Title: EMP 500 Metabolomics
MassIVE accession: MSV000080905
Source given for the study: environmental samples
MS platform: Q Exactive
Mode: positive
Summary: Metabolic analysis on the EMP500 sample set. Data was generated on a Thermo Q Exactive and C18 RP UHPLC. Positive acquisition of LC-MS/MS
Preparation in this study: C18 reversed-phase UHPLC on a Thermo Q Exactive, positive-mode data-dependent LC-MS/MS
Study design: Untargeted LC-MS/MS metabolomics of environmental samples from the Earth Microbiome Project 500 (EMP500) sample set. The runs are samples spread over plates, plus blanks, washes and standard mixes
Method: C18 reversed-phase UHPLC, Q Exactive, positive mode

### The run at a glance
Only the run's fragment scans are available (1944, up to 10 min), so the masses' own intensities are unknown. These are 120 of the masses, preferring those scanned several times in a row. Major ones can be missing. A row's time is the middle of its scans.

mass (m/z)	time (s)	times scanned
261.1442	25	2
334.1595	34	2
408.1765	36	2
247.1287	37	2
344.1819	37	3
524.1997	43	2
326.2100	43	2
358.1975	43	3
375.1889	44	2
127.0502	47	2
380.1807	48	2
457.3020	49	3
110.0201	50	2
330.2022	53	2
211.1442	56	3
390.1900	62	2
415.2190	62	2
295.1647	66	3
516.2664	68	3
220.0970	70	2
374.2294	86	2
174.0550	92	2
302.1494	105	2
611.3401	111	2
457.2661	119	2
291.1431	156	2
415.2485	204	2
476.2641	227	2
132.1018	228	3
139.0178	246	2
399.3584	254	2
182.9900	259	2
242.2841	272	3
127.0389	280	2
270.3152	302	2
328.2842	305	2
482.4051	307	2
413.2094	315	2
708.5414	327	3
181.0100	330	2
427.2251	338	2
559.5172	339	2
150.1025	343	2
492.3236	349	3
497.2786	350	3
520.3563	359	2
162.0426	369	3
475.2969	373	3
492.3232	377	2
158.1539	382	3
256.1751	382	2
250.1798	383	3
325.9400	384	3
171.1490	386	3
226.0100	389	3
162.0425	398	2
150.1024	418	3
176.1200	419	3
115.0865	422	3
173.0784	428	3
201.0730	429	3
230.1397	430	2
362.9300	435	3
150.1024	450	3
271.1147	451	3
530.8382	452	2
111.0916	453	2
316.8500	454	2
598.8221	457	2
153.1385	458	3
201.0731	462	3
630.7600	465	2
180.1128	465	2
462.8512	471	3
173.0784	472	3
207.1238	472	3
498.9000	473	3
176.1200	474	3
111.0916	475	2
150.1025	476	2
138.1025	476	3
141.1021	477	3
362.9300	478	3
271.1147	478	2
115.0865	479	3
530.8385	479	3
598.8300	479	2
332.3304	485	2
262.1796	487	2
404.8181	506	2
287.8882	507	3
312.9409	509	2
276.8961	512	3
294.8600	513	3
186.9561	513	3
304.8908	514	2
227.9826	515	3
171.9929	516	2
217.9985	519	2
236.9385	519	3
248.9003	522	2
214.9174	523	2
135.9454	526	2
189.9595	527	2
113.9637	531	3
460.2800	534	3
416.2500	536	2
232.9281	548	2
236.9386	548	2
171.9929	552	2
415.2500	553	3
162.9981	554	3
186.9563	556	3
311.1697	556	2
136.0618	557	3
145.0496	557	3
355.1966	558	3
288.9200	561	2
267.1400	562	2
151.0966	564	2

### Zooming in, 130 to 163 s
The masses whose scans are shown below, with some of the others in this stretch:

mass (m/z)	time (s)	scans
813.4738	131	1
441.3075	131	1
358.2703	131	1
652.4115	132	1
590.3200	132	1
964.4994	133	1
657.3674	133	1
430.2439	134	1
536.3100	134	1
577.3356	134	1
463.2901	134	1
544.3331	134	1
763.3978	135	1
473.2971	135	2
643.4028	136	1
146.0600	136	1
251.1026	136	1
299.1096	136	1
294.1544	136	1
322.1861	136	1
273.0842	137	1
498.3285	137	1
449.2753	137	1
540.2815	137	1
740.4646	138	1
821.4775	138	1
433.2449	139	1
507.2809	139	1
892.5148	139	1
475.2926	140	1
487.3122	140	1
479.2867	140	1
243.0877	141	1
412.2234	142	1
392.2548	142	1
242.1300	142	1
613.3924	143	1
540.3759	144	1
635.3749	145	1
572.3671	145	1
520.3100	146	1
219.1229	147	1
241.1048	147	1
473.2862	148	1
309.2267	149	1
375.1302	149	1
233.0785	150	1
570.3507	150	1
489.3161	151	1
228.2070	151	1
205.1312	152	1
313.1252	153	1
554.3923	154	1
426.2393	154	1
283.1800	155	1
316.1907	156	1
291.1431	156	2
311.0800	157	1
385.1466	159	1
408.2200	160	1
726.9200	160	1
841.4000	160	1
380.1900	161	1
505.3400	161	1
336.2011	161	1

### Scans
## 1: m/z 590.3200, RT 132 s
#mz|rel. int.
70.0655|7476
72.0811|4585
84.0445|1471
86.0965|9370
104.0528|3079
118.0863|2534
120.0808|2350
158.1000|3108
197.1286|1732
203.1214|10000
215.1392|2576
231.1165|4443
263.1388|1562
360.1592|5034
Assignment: C29H44N5O8+; most likely C29H43N5O8 as [M+H]+. No structure assigned. Class: Polypeptides. This scan alone may not settle the call.
Peak formulas, by exact mass: 263.1388 = C14H19N2O3+ | 231.1165 = C18H15+ | 215.1392 = C10H19N2O3+ | 197.1286 = C10H17N2O2+ | 120.0808 = C8H10N+ | 118.0863 = C5H12NO2+ | 86.0965 = C5H12N+ | 84.0445 = C4H6NO+ | 72.0811 = C4H10N+ | 70.0655 = C4H8N+

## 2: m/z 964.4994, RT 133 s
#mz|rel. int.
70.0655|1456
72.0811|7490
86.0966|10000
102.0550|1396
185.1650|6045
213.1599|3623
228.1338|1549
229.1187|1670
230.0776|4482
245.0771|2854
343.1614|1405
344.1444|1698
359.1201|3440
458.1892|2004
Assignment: Fragments with one fitting formula: 102.0550 C4H8NO2+, 86.0966 C5H12N+, 72.0811 C4H10N+, 70.0655 C4H8N+.

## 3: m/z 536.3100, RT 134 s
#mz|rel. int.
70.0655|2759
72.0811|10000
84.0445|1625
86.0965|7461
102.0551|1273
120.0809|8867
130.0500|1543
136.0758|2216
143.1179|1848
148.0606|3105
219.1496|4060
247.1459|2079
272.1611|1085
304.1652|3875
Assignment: Fragments with one fitting formula: 143.1179 C7H15N2O+, 136.0758 C8H10NO+, 130.0500 C5H8NO3+, 120.0809 C8H10N+, 102.0551 C4H8NO2+, 86.0965 C5H12N+, 84.0445 C4H6NO+, 72.0811 C4H10N+, 70.0655 C4H8N+.

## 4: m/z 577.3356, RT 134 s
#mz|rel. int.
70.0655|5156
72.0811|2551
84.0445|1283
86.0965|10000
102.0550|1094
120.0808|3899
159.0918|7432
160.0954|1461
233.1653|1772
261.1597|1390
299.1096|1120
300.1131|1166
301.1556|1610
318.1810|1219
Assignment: C28H45N6O7+; most likely C28H44N6O7 as [M+H]+. No structure assigned. This scan alone may not settle the call.
Peak formulas, by exact mass: 318.1810 = C17H24N3O3+ | 301.1556 = C17H21N2O3+ | 300.1131 = C19H14N3O+ | 299.1096 = C10H15N6O5+ | 261.1597 = C15H21N2O2+ | 233.1653 = C14H21N2O+ | 159.0918 = C10H11N2+ | 120.0808 = C8H10N+ | 102.0550 = C4H8NO2+ | 86.0965 = C5H12N+ | 84.0445 = C4H6NO+ | 72.0811 = C4H10N+ | 70.0655 = C4H8N+

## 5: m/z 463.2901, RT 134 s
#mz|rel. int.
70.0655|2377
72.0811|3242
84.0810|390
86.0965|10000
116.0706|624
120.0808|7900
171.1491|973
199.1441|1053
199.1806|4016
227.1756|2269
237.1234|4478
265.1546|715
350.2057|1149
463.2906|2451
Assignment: C24H39N4O5+; most likely C24H38N4O5 as [M+H]+. No structure assigned. Class: Polypeptides.
Peak formulas, by exact mass: 463.2906 = C24H39N4O5+ precursor | 265.1546 = C14H21N2O3+ | 237.1234 = C12H17N2O3+ | 227.1756 = C12H23N2O2+ | 199.1806 = C11H23N2O+ | 199.1441 = C10H19N2O2+ | 171.1491 = C9H19N2O+ | 120.0808 = C8H10N+ | 116.0706 = C5H10NO2+ | 86.0965 = C5H12N+ | 72.0811 = C4H10N+ | 70.0655 = C4H8N+
Chance of each structure for C24H38N4O5 [M+H]+: CC(C)CC(N)C(=O)NC(CC(C)C)C(=O)NC(C)C(=O)NC(Cc1ccccc1)C(=O)O, p=0.18 | CCC(C)C(NC(=O)C(N)CC(C)C)C(=O)NC(C)C(=O)NC(Cc1ccccc1)C(=O)O (in silico), p=0.03 | other, p=0.79

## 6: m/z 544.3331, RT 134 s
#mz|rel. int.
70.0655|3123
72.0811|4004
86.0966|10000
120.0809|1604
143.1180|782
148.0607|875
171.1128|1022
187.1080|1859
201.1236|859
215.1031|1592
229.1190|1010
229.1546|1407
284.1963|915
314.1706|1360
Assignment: Tentative composition C25H46N5O8+.
Peak formulas, by exact mass: 314.1706 = C14H24N3O5+ | 284.1963 = C14H26N3O3+ | 229.1546 = C11H21N2O3+ | 229.1190 = C10H17N2O4+ | 215.1031 = C9H15N2O4+ | 201.1236 = C9H17N2O3+ | 187.1080 = C8H15N2O3+ | 171.1128 = C8H15N2O2+ | 148.0607 = C5H10NO4+ | 143.1180 = C7H15N2O+ | 120.0809 = C8H10N+ | 86.0966 = C5H12N+ | 72.0811 = C4H10N+ | 70.0655 = C4H8N+

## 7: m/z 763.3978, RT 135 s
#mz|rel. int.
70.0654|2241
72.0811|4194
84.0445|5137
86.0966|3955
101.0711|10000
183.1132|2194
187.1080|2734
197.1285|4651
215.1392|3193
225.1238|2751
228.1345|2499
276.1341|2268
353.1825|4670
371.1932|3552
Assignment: Fragments with one fitting formula: 101.0711 C4H9N2O+, 86.0966 C5H12N+, 84.0445 C4H6NO+, 72.0811 C4H10N+, 70.0654 C4H8N+.

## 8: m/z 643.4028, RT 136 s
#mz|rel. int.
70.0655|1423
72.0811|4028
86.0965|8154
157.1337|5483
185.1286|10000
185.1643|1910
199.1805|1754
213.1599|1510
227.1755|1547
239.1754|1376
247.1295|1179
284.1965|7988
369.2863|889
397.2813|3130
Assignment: C30H55N6O9+; most likely C30H54N6O9 as [M+H]+. No structure assigned. Class: Carboxylic acids and derivatives.
Peak formulas, by exact mass: 369.2863 = C19H37N4O3+ | 284.1965 = C14H26N3O3+ | 239.1754 = C13H23N2O2+ | 227.1755 = C12H23N2O2+ | 213.1599 = C11H21N2O2+ | 199.1805 = C11H23N2O+ | 185.1643 = C10H21N2O+ | 185.1286 = C9H17N2O2+ | 157.1337 = C8H17N2O+ | 86.0965 = C5H12N+ | 72.0811 = C4H10N+ | 70.0655 = C4H8N+

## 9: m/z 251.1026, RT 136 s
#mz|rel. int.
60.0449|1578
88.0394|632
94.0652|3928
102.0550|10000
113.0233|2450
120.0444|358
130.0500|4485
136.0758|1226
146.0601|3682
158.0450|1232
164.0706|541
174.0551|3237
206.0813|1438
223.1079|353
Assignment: [M+H]+ of C12H14N2O4; a weak lead is methyl 4-(2-aminophenyl)-2-formamido-4-oxobutanoate, COC(=O)C(CC(=O)c1ccccc1N)NC=O or something close to it. Class: Carboxylic acids and derivatives.
Peak formulas, by exact mass: 206.0813 = C11H12NO3+ loss of CH3NO | 174.0551 = C10H8NO2+ loss of C2H7NO2 | 164.0706 = C9H10NO2+ loss of C3H5NO2 | 158.0450 = C6H8NO4+ loss of C6H7N | 146.0601 = C9H8NO+ | 136.0758 = C8H10NO+ | 130.0500 = C5H8NO3+ | 113.0233 = C5H5O3+ | 102.0550 = C4H8NO2+ | 94.0652 = C6H8N+ | 88.0394 = C3H6NO2+ | 60.0449 = C2H6NO+
Chance of each structure for C12H14N2O4 [M+H]+: methyl 4-(2-aminophenyl)-2-formamido-4-oxobutanoate, COC(=O)C(CC(=O)c1ccccc1N)NC=O, p=0.34 | other, p=0.66

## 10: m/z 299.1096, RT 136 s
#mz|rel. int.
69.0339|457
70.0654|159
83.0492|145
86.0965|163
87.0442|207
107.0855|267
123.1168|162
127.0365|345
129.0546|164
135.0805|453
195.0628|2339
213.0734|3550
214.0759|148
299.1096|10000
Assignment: [M+Na]+ of C12H20O7, probably 3R-[3R-(3R-Hydroxybutyryloxy)-butyryloxy)buteric acid, CC(O)CC(=O)OC(C)CC(=O)OC(C)CC(=O)O.
Peak formulas, by exact mass: 299.1096 = C12H20NaO7+ precursor | 213.0734 = C8H14NaO5+ loss of C4H6O2 | 195.0628 = C8H12NaO4+ | 135.0805 = C9H11O+ | 129.0546 = C6H9O3+ | 127.0365 = C4H8NaO3+ | 123.1168 = C9H15+ | 107.0855 = C8H11+ | 87.0442 = C4H7O2+ | 83.0492 = C5H7O+ | 69.0339 = C4H5O+
Chance of each structure for C12H20O7 [M+Na]+: 3R-[3R-(3R-Hydroxybutyryloxy)-butyryloxy)buteric acid, CC(O)CC(=O)OC(C)CC(=O)OC(C)CC(=O)O, p=0.70 | other, p=0.30

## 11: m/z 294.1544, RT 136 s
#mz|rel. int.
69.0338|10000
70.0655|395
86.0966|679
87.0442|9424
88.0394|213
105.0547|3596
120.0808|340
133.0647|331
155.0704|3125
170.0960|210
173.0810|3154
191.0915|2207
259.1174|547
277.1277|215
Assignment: Comes out with scan 10, and together they fit one molecule, C12H20O7, as [M+Na]+ there and [M+NH4]+ here. The ion is then C12H24NO7+.
Peak formulas, by exact mass: 259.1174 = C12H19O6+ loss of H2O + NH3 | 191.0915 = C8H15O5+ | 173.0810 = C8H13O4+ | 155.0704 = C8H11O3+ | 105.0547 = C4H9O3+ | 87.0442 = C4H7O2+ | 69.0338 = C4H5O+

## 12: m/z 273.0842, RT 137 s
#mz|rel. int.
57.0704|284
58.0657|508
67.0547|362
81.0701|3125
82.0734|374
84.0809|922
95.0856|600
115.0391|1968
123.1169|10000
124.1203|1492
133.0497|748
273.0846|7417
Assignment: Appears at about the same time as scan 9, and together they fit one molecule, C12H14N2O4, as [M+H]+ there and [M+Na]+ here. Going by this scan only: Fragments with one fitting formula: 115.0391 C5H7O3+, 95.0856 C7H11+, 84.0809 C5H10N+, 81.0701 C6H9+, 58.0657 C3H8N+.

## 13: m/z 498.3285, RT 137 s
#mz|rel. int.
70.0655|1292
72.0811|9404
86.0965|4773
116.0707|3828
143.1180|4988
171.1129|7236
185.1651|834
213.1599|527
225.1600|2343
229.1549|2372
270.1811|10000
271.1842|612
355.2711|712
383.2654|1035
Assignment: C24H44N5O6+; most likely C24H43N5O6 as [M+H]+. No structure assigned.
Peak formulas, by exact mass: 383.2654 = C19H35N4O4+ | 355.2711 = C18H35N4O3+ | 270.1811 = C13H24N3O3+ | 229.1549 = C11H21N2O3+ | 225.1600 = C12H21N2O2+ | 213.1599 = C11H21N2O2+ | 185.1651 = C10H21N2O+ | 171.1129 = C8H15N2O2+ | 143.1180 = C7H15N2O+ | 116.0707 = C5H10NO2+ | 86.0965 = C5H12N+ | 72.0811 = C4H10N+ | 70.0655 = C4H8N+

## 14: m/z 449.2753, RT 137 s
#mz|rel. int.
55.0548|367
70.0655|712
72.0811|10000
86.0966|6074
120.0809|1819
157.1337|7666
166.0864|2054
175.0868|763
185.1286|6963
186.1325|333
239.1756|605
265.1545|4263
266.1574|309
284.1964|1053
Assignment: C23H37N4O5+; most likely C23H36N4O5 as [M+H]+. No structure assigned. Class: Polypeptides.
Peak formulas, by exact mass: 284.1964 = C14H26N3O3+ | 265.1545 = C14H21N2O3+ | 239.1756 = C13H23N2O2+ | 185.1286 = C9H17N2O2+ | 175.0868 = C10H11N2O+ | 166.0864 = C9H12NO2+ | 157.1337 = C8H17N2O+ | 120.0809 = C8H10N+ | 86.0966 = C5H12N+ | 72.0811 = C4H10N+ | 70.0655 = C4H8N+

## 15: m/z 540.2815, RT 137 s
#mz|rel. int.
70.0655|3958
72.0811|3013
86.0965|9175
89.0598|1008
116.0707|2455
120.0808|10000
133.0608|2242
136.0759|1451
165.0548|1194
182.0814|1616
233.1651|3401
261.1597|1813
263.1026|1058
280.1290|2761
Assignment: Ion formula C28H38N5O6+; adduct and structure open. Class: Polypeptides.
Peak formulas, by exact mass: 280.1290 = C13H18N3O4+ | 263.1026 = C13H15N2O4+ | 261.1597 = C15H21N2O2+ | 233.1651 = C14H21N2O+ | 182.0814 = C9H12NO3+ | 165.0548 = C9H9O3+ | 136.0759 = C8H10NO+ | 133.0608 = C4H9N2O3+ | 120.0808 = C8H10N+ | 116.0707 = C5H10NO2+ | 86.0965 = C5H12N+ | 72.0811 = C4H10N+ | 70.0655 = C4H8N+

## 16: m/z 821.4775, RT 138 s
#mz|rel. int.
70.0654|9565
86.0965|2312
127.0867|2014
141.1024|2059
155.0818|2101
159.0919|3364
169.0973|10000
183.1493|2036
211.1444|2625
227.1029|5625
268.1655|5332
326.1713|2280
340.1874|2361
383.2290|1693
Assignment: Fragments with one fitting formula: 169.0973 C8H13N2O2+, 159.0919 C10H11N2+, 155.0818 C7H11N2O2+, 141.1024 C7H13N2O+, 127.0867 C6H11N2O+, 86.0965 C5H12N+, 70.0654 C4H8N+.

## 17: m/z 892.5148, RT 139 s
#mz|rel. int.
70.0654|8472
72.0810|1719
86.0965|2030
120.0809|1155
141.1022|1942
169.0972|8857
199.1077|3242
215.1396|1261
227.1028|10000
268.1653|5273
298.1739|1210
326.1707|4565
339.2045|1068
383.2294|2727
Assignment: Fragments with one fitting formula: 169.0972 C8H13N2O2+, 141.1022 C7H13N2O+, 120.0809 C8H10N+, 86.0965 C5H12N+, 72.0810 C4H10N+, 70.0654 C4H8N+.

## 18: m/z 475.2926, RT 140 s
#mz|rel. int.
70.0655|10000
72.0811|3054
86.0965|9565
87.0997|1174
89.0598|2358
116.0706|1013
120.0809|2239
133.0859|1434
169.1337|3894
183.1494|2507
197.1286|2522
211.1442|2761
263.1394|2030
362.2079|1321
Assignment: Fragments with one fitting formula: 169.1337 C9H17N2O+, 133.0859 C6H13O3+, 120.0809 C8H10N+, 116.0706 C5H10NO2+, 89.0598 C4H9O2+, 86.0965 C5H12N+, 72.0811 C4H10N+, 70.0655 C4H8N+.

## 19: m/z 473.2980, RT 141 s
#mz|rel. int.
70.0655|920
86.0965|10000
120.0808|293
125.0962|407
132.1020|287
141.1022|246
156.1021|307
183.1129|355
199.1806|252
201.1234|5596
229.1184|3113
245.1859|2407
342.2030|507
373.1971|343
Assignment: Tentative composition C22H41N4O7+. This scan alone may not settle the call.
Peak formulas, by exact mass: 342.2030 = C16H28N3O5+ | 245.1859 = C12H25N2O3+ | 229.1184 = C10H17N2O4+ | 201.1234 = C9H17N2O3+ | 125.0962 = C8H13O+ | 86.0965 = C5H12N+ | 70.0655 = C4H8N+

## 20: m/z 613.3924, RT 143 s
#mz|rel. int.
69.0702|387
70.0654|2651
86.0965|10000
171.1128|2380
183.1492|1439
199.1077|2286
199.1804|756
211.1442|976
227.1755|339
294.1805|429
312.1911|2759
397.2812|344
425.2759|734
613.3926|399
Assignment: Fragments with one fitting formula: 171.1128 C8H15N2O2+, 86.0965 C5H12N+, 70.0654 C4H8N+. Formula candidates: C29H53N6O8+ 0.22.

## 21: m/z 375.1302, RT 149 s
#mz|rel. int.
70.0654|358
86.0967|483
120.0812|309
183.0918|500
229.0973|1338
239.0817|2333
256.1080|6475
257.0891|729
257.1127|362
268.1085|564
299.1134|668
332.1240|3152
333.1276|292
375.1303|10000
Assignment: Tentative composition C17H19N4O6+.
Peak formulas, by exact mass: 375.1303 = C17H19N4O6+ precursor | 332.1240 = C16H18N3O5+ loss of HNCO | 299.1134 = C15H15N4O3+ loss of C2H4O3 | 268.1085 = C15H14N3O2+ | 257.0891 = C9H13N4O5+ | 256.1080 = C14H14N3O2+ | 239.0817 = C14H11N2O2+ | 229.0973 = C13H13N2O2+ | 183.0918 = C12H11N2+ | 120.0812 = C8H10N+ | 86.0967 = C5H12N+ | 70.0654 = C4H8N+

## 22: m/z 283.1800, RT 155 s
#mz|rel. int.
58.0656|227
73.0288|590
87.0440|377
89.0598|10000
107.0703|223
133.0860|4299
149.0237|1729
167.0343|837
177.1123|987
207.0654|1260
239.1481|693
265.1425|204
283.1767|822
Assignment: Fragments with one fitting formula: 133.0860 C6H13O3+, 89.0598 C4H9O2+, 73.0288 C3H5O2+.

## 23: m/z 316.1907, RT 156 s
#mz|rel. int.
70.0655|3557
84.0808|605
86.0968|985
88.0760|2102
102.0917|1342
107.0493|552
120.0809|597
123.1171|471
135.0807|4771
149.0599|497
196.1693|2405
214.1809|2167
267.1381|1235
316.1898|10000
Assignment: Ion formula C19H26NO3+; adduct and structure open.
Peak formulas, by exact mass: 316.1898 = C19H26NO3+ precursor | 267.1381 = C18H19O2+ | 196.1693 = C12H22NO+ | 149.0599 = C9H9O2+ | 135.0807 = C9H11O+ | 123.1171 = C9H15+ | 107.0493 = C7H7O+

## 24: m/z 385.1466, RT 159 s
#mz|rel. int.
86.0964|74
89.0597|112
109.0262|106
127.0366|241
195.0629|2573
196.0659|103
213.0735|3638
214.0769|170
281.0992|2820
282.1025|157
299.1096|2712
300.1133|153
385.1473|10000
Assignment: [M+Na]+ of C16H26O9, probably CC(O)CC(=O)OC(C)CC(=O)OC(C)CC(=O)OC(C)CC(=O)O. Class: Carboxylic acids and derivatives.
Peak formulas, by exact mass: 385.1473 = C16H26NaO9+ precursor | 299.1096 = C12H20NaO7+ loss of C4H6O2 | 281.0992 = C12H18NaO6+ | 213.0735 = C8H14NaO5+ | 195.0629 = C8H12NaO4+ | 127.0366 = C4H8NaO3+
Chance of each structure for C16H26O9 [M+Na]+: CC(O)CC(=O)OC(C)CC(=O)OC(C)CC(=O)OC(C)CC(=O)O, p=0.78 | other, p=0.22

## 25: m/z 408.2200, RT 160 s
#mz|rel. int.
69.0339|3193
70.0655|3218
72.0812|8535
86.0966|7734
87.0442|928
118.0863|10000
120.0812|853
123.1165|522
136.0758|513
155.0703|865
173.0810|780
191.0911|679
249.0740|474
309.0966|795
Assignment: Formula candidates: C22H34NO4S+ 0.76; C16H35NNaO9+ 0.18. The first would be C22H33NO4S as [M+H]+. If C22H34NO4S+: fragment formulas: 173.0810 C8H13O4+, 155.0703 C8H11O3+, 136.0758 C8H10NO+, 123.1165 C9H15+, 120.0812 C8H10N+, 118.0863 C5H12NO2+, 87.0442 C4H7O2+, 86.0966 C5H12N+, 72.0812 C4H10N+, 70.0655 C4H8N+, 69.0339 C4H5O+.

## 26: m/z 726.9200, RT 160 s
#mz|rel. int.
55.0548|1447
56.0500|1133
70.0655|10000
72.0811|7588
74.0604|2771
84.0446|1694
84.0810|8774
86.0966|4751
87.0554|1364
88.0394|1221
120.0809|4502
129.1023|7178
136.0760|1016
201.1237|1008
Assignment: Fragments with one fitting formula: 136.0760 C8H10NO+, 129.1023 C6H13N2O+, 120.0809 C8H10N+, 88.0394 C3H6NO2+, 87.0554 C3H7N2O+, 86.0966 C5H12N+, 84.0810 C5H10N+, 84.0446 C4H6NO+, 74.0604 C3H8NO+, 72.0811 C4H10N+, 70.0655 C4H8N+, 56.0500 C3H6N+, 55.0548 C4H7+.

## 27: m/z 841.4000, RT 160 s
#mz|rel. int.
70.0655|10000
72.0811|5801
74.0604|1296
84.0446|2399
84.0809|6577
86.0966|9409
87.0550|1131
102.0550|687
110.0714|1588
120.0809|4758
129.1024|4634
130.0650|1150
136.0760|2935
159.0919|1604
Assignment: Fragments with one fitting formula: 159.0919 C10H11N2+, 136.0760 C8H10NO+, 130.0650 C9H8N+, 129.1024 C6H13N2O+, 120.0809 C8H10N+, 110.0714 C5H8N3+, 102.0550 C4H8NO2+, 87.0550 C3H7N2O+, 86.0966 C5H12N+, 84.0809 C5H10N+, 84.0446 C4H6NO+, 74.0604 C3H8NO+, 72.0811 C4H10N+, 70.0655 C4H8N+.

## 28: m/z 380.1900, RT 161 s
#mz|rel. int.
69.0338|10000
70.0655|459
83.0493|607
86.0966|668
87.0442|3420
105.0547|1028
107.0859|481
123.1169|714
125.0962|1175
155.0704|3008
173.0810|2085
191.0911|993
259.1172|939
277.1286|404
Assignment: Appears at about the same time as scan 24, and together they fit one molecule, C16H26O9, as [M+Na]+ there and [M+NH4]+ here. [M+NH4]+ of C16H26O9, probably CC(O)CC(=O)OC(C)CC(=O)OC(C)CC(=O)OC(C)CC(=O)O. Class: Carboxylic acids and derivatives.
Peak formulas, by exact mass: 277.1286 = C12H21O7+ | 259.1172 = C12H19O6+ | 191.0911 = C8H15O5+ | 173.0810 = C8H13O4+ | 155.0704 = C8H11O3+ | 125.0962 = C8H13O+ | 123.1169 = C9H15+ | 107.0859 = C8H11+ | 105.0547 = C4H9O3+ | 87.0442 = C4H7O2+ | 83.0493 = C5H7O+ | 69.0338 = C4H5O+
Chance of each structure for C16H26O9 [M+NH4]+: CC(O)CC(=O)OC(C)CC(=O)OC(C)CC(=O)OC(C)CC(=O)O, p=0.76 | other, p=0.24

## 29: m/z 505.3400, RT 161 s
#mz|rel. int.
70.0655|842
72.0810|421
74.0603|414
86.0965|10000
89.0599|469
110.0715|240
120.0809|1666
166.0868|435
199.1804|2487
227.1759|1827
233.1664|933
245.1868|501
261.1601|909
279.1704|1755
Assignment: [M+H]+ of C27H44N4O5; a weak lead is CC(C)CC(N)C(=O)NC(CC(C)C)C(=O)NC(CC(C)C)C(=O)NC(Cc1ccccc1)C(=O)O or something close to it. Class: Polypeptides.
Peak formulas, by exact mass: 279.1704 = C15H23N2O3+ | 261.1601 = C15H21N2O2+ | 245.1868 = C12H25N2O3+ | 227.1759 = C12H23N2O2+ | 199.1804 = C11H23N2O+ | 166.0868 = C9H12NO2+ | 120.0809 = C8H10N+ | 86.0965 = C5H12N+ | 74.0603 = C3H8NO+ | 72.0810 = C4H10N+ | 70.0655 = C4H8N+
Chance of each structure for C27H44N4O5 [M+H]+: CC(C)CC(N)C(=O)NC(CC(C)C)C(=O)NC(CC(C)C)C(=O)NC(Cc1ccccc1)C(=O)O, p=0.12 | CCC(C)C(N)C(=O)NC(C(=O)NC(C(=O)NC(Cc1ccccc1)C(=O)O)C(C)CC)C(C)CC, p=0.06 | other, p=0.82

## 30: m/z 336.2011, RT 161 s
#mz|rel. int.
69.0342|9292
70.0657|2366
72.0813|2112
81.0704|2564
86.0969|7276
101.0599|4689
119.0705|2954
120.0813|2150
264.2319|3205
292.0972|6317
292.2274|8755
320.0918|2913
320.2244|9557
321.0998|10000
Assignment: Ion formula C15H30NO7+; adduct and structure open. This scan alone may not settle the call.

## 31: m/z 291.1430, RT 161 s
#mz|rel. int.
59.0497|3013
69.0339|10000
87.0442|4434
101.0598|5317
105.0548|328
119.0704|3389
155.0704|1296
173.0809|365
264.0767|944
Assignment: Tentatively COC(=O)CC(C)OC(=O)CC(C)OC(=O)CC(C)O (C13H22O7, [M+H]+). Class: Carboxylic acids and derivatives.
Peak formulas, by exact mass: 155.0704 = C8H11O3+ | 119.0704 = C5H11O3+ | 101.0598 = C5H9O2+ | 87.0442 = C4H7O2+ | 69.0339 = C4H5O+ | 59.0497 = C3H7O+
Chance of each structure for C13H22O7 [M+H]+: COC(=O)CC(C)OC(=O)CC(C)OC(=O)CC(C)O, p=0.54 | 3-[3-(4-hydroxybutanoyloxy)pentanoyloxy]butanoic acid, CCC(CC(=O)OC(C)CC(=O)O)OC(=O)CCCO, p=0.04 | other, p=0.42

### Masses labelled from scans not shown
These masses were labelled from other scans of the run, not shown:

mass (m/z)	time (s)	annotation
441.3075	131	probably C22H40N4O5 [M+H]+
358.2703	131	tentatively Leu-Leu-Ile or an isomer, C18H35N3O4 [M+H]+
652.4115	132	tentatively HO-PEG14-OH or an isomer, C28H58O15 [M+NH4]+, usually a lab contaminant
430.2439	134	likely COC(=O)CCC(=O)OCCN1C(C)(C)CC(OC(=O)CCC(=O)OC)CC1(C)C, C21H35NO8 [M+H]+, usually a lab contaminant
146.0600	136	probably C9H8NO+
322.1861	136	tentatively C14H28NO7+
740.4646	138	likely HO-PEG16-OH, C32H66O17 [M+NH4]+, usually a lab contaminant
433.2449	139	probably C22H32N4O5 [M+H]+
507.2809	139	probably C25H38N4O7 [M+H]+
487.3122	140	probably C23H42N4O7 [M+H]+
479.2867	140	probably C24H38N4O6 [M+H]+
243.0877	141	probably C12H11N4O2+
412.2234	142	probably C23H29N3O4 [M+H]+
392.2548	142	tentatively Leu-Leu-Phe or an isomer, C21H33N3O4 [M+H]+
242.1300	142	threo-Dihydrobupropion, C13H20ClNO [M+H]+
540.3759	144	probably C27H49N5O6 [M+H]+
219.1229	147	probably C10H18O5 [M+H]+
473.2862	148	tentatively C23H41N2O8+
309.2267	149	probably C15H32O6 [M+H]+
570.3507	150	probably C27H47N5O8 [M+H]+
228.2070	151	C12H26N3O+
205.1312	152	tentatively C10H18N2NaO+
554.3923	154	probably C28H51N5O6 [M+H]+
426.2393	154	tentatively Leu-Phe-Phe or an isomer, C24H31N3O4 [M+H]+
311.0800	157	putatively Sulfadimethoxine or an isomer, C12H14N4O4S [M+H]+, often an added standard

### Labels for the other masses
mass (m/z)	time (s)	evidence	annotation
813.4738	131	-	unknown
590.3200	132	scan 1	probably C29H43N5O8 [M+H]+
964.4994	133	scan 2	unknown
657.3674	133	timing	probably [M+Na]+ of the molecule that gives 652.4115 (tentatively HO-PEG14-OH or an isomer), usually a lab contaminant
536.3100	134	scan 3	unknown
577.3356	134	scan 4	probably C28H44N6O7 [M+H]+
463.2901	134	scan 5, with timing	probably C24H38N4O5 [M+H]+, though it may just be [M+Na]+ of the molecule that gives 441.3075 (C22H40N4O5)
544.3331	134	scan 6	tentatively C25H46N5O8+
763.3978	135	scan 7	unknown
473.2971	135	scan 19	tentatively C22H41N4O7+
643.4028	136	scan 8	probably C30H54N6O9 [M+H]+
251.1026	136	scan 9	tentatively methyl 4-(2-aminophenyl)-2-formamido-4-oxobutanoate or an isomer, C12H14N2O4 [M+H]+
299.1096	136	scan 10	likely 3R-[3R-(3R-Hydroxybutyryloxy)-butyryloxy)buteric acid, C12H20O7 [M+Na]+
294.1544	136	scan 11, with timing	probably [M+NH4]+ of the molecule that gives 299.1096 (C12H20O7)
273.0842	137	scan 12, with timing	probably [M+Na]+ of the molecule that gives 251.1026 (C12H14N2O4)
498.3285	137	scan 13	probably C24H43N5O6 [M+H]+
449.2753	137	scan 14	probably C23H36N4O5 [M+H]+
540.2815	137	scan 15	C28H38N5O6+
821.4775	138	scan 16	unknown
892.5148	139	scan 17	unknown
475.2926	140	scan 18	unknown
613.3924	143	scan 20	unknown
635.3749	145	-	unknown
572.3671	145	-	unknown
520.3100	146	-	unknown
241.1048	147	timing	probably [M+Na]+ of the molecule that gives 219.1229 (C10H18O5)
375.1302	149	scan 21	tentatively C17H19N4O6+
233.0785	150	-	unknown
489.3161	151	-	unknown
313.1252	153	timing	probably [M+Na]+ of the molecule that gives 291.1431 (tentatively COC(=O)CC(C)OC(=O)CC(C)OC(=O)CC(C)O)
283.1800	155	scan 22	unknown
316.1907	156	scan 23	C19H26NO3+
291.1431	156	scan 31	tentatively COC(=O)CC(C)OC(=O)CC(C)OC(=O)CC(C)O, C13H22O7 [M+H]+
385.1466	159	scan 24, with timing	probably [M+Na]+ of the molecule that gives 380.1900 (C16H26O9)
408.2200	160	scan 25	unknown
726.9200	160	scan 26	unknown
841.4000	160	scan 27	unknown
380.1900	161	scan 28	likely CC(O)CC(=O)OC(C)CC(=O)OC(C)CC(=O)OC(C)CC(=O)O, C16H26O9 [M+NH4]+
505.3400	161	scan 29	tentatively CC(C)CC(N)C(=O)NC(CC(C)C)C(=O)NC(CC(C)C)C(=O)NC(Cc1ccccc1)C(=O)O or an isomer, C27H44N4O5 [M+H]+
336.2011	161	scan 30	probably C15H30NO7+

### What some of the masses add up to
- At 132 s, 2 masses probably come from one molecule, tentatively HO-PEG14-OH or an isomer (C28H58O15), usually a lab contaminant: 652.4115 [M+NH4]+ and 657.3674 [M+Na]+.
- At 136 s, 2 masses probably come from one molecule, tentatively methyl 4-(2-aminophenyl)-2-formamido-4-oxobutanoate or an isomer (C12H14N2O4): 251.1026 [M+H]+ and 273.0842 [M+Na]+.
- At 136 s, 2 masses probably come from one molecule, likely 3R-[3R-(3R-Hydroxybutyryloxy)-butyryloxy)buteric acid (C12H20O7): 299.1096 [M+Na]+ and 294.1544 [M+NH4]+.
- At 147 s, 2 masses probably come from one molecule, C10H18O5: 219.1229 [M+H]+ and 241.1048 [M+Na]+.
- At 156 s, 2 masses probably come from one molecule, tentatively COC(=O)CC(C)OC(=O)CC(C)OC(=O)CC(C)O (C13H22O7): 291.1431 [M+H]+ and 313.1252 [M+Na]+.
- At 161 s, 2 masses probably come from one molecule, likely CC(O)CC(=O)OC(C)CC(=O)OC(C)CC(=O)OC(C)CC(=O)O (C16H26O9): 380.1900 [M+NH4]+ and 385.1466 [M+Na]+.